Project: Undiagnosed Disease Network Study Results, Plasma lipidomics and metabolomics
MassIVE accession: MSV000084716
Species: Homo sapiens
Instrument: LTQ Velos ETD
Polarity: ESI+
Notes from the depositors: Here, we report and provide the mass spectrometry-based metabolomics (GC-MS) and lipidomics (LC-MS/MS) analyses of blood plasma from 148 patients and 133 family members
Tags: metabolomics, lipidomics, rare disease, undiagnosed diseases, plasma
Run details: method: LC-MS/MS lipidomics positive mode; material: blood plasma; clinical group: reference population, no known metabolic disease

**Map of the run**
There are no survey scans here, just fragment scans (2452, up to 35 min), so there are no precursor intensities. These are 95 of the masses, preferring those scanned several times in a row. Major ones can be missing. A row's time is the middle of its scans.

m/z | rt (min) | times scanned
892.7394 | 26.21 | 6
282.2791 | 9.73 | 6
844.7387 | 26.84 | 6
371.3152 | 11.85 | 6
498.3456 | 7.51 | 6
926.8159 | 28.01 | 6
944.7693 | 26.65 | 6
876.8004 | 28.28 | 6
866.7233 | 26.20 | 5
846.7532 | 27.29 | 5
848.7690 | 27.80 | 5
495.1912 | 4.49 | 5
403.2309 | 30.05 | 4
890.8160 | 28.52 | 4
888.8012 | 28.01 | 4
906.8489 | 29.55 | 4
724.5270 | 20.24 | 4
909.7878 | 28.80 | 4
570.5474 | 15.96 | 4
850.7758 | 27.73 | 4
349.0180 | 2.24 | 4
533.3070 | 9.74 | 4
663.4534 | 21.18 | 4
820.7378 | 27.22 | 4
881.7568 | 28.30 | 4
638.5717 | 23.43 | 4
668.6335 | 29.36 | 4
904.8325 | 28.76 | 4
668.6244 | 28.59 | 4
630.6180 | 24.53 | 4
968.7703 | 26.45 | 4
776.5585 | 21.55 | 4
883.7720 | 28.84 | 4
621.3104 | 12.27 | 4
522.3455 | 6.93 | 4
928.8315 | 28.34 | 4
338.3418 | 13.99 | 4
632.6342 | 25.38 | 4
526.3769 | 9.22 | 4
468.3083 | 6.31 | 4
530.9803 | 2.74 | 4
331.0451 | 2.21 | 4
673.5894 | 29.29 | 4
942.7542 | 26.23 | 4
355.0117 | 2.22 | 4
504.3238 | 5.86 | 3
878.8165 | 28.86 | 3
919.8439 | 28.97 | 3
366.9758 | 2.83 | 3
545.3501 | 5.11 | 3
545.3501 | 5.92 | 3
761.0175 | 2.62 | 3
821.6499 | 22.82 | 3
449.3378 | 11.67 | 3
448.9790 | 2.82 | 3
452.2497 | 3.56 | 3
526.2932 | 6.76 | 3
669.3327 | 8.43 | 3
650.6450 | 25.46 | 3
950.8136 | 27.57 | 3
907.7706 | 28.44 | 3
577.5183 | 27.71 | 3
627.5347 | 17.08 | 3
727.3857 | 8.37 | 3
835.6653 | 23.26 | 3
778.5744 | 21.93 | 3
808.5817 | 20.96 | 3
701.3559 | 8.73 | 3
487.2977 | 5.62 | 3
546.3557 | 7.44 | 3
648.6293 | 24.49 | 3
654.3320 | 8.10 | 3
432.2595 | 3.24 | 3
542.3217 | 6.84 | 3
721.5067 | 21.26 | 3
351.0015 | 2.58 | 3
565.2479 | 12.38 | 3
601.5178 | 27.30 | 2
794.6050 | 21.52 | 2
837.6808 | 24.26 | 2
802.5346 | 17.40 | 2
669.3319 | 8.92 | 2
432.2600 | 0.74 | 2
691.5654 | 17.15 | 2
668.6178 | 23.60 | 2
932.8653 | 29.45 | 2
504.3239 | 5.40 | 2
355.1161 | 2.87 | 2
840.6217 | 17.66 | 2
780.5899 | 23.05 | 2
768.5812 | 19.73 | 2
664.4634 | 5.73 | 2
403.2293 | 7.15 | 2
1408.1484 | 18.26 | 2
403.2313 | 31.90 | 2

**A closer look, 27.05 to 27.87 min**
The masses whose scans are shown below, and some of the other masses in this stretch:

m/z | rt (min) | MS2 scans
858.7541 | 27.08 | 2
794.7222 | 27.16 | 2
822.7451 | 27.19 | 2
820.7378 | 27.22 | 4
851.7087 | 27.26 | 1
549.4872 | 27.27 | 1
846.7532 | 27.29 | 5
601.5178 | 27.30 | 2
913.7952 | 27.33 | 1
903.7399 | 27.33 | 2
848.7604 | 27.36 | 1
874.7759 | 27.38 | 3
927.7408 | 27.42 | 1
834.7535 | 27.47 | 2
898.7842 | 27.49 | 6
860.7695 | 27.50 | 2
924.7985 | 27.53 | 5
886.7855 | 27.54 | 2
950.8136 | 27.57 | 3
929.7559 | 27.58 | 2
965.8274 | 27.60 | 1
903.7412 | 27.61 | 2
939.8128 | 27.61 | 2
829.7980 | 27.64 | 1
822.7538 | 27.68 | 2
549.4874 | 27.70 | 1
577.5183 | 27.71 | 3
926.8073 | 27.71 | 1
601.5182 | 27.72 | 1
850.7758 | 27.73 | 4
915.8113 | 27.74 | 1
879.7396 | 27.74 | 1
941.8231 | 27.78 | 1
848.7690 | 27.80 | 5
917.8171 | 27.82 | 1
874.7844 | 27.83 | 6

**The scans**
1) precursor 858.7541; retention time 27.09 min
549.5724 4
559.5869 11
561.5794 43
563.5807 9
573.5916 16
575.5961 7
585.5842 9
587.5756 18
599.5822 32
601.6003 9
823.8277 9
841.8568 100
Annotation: Tentative composition C54H100NO6+. This scan alone may not settle the call.

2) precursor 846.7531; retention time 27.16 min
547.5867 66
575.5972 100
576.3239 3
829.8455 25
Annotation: Tentative composition C53H100NO6+. This scan alone may not settle the call.

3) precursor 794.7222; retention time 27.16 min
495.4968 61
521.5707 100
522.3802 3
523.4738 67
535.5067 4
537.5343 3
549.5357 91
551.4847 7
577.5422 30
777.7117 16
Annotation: Tentative composition C49H96NO6+.

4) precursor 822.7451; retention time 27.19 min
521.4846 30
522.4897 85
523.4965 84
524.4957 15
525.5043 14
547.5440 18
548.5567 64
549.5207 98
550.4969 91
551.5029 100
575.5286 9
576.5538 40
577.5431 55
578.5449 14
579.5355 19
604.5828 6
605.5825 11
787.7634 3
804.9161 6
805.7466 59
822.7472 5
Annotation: Tentative composition C51H98NO6+. What was isolated is the M+2 isotope of that ion. Estimated probability 0.79.

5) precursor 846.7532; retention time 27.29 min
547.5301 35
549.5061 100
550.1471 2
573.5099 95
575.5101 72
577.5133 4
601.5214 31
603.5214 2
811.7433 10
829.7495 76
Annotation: Tentative composition C53H100NO6+. Estimated probability 0.78.
Assigned peaks: 829.7495 C53H99NO5+•; 811.7433 C53H97NO4+•; 601.5214 C39H69O4+; 573.5099 C34H69O6+

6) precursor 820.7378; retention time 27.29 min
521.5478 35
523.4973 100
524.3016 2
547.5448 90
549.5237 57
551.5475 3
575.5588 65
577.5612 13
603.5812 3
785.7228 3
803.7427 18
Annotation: The ion is C51H98NO6+. This scan alone may not settle the call. Estimated probability 0.94.
Assigned peaks: 549.5237 C36H69O3+; 547.5448 C37H71O2+

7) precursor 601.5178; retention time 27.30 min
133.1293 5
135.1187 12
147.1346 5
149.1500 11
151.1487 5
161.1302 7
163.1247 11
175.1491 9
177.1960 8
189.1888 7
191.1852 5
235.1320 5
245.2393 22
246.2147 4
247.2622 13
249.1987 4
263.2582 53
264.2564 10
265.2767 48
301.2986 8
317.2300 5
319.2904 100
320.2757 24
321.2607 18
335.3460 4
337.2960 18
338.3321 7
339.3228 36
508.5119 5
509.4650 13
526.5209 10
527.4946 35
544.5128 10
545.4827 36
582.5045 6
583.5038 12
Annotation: Tentative composition C39H69O4+. This scan alone may not settle the call.

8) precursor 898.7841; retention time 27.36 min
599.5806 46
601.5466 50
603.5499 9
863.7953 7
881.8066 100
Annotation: The ion is C57H104NO6+. This scan alone may not settle the call. Some main peaks are unassigned, so the spectrum may be mixed.

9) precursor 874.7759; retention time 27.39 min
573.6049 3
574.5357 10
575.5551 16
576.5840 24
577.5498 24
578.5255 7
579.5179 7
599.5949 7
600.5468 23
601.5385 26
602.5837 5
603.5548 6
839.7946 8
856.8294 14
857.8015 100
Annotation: Tentative composition C55H102NO6+. What was isolated is the M+2 isotope of that ion.

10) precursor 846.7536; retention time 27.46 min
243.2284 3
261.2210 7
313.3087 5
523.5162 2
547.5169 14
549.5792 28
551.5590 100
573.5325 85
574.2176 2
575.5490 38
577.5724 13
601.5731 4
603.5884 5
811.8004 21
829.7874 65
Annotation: The ion is C53H100NO6+. This scan alone may not settle the call.

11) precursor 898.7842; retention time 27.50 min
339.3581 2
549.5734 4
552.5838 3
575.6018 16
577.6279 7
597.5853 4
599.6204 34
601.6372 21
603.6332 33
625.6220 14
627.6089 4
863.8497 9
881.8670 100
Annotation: Tentative composition C57H104NO6+.

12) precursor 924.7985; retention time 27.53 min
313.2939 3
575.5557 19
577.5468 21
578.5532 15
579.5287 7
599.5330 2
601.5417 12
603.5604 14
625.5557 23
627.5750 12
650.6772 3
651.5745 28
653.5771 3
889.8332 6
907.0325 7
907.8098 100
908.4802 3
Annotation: Tentative composition C59H106NO6+.

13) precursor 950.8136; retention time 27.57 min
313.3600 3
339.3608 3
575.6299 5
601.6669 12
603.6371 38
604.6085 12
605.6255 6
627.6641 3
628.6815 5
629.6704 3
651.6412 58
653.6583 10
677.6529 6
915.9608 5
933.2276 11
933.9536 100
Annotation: Tentative composition C61H108NO6+. This scan alone may not settle the call.

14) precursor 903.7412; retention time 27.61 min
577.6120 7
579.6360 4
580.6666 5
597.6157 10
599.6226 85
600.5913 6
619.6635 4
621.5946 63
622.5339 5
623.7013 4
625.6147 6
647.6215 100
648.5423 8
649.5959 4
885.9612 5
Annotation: The ion is C57H100NaO6+. This scan alone may not settle the call.

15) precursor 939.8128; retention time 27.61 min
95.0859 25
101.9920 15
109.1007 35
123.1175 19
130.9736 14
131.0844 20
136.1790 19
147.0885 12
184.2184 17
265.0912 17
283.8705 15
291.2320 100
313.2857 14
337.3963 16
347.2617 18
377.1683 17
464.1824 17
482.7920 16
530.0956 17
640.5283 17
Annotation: Tentative composition C59H107N2O6+. Another ion of the same compound would help confirm this. Estimated probability 0.79.
Assigned peaks: 640.5283 C41H70NO4+; 347.2617 C25H33N+•; 313.2857 C18H37N2O2+; 291.2320 C19H31O2+; 123.1175 C9H15+; 109.1007 C8H13+; 95.0859 C7H11+

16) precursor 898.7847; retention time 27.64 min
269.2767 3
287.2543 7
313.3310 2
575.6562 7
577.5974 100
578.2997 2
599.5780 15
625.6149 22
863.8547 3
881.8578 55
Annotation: Tentative composition C57H104NO6+.

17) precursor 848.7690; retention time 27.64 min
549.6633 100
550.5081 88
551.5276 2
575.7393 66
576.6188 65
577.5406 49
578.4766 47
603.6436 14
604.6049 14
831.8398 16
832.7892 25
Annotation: Tentative composition C53H102NO6+.

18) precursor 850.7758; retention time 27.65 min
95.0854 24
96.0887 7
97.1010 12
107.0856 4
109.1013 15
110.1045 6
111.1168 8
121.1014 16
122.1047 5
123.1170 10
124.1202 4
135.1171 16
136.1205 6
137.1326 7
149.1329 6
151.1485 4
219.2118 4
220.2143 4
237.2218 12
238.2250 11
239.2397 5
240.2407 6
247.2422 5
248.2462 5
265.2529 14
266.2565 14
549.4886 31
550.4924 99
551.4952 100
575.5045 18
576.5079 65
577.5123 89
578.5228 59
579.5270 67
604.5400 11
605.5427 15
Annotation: Tentative composition C53H102NO6+. What was isolated is the M+2 isotope of that ion.

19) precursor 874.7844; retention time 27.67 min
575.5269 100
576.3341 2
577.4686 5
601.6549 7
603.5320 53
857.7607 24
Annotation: Tentative composition C55H104NO6+.
Assigned peaks: 857.7607 C55H101O6+ loss of NH3; 575.5269 C34H71O6+

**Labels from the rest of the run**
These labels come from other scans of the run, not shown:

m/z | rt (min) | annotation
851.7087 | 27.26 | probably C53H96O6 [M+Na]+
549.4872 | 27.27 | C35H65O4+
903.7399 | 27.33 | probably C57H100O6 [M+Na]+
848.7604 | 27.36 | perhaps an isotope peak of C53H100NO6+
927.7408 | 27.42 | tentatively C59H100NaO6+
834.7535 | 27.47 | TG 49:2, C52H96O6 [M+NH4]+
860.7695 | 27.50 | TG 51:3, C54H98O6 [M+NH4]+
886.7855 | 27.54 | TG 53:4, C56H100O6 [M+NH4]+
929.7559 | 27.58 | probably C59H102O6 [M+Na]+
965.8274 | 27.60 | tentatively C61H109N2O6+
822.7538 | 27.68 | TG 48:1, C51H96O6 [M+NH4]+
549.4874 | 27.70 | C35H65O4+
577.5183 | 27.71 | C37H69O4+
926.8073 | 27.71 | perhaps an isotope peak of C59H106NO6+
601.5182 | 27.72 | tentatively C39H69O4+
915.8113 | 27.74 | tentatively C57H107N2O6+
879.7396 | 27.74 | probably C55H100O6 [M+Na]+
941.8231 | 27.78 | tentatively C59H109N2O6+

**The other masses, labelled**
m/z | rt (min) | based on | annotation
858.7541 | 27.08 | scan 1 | tentatively C54H100NO6+
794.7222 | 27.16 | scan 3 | tentatively C49H96NO6+
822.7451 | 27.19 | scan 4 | perhaps an isotope peak of C51H98NO6+
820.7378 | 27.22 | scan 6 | probably C51H98NO6+
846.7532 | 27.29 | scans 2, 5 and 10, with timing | probably [M+NH4]+ of the molecule that gives 851.7087 (C53H96O6)
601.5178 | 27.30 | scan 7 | tentatively C39H69O4+
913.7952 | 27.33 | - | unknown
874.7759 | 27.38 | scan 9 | perhaps an isotope peak of C55H102NO6+
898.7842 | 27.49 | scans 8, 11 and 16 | probably C57H104NO6+ (the spectrum may be mixed)
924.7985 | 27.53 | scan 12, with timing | probably [M+NH4]+ of the molecule that gives 929.7559 (C59H102O6)
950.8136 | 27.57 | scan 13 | tentatively C61H108NO6+
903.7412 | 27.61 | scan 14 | probably C57H100NaO6+
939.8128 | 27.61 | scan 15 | tentatively C59H107N2O6+
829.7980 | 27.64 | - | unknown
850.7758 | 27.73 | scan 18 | perhaps an isotope peak of C53H102NO6+
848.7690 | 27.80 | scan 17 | tentatively C53H102NO6+
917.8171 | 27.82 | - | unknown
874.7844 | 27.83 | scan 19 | tentatively C55H104NO6+

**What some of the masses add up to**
- At 27.26 min, 2 masses probably come from one molecule, C53H96O6: 851.7087 [M+Na]+ and 846.7532 [M+NH4]+.
- At 27.58 min, 2 masses probably come from one molecule, C59H102O6: 929.7559 [M+Na]+ and 924.7985 [M+NH4]+.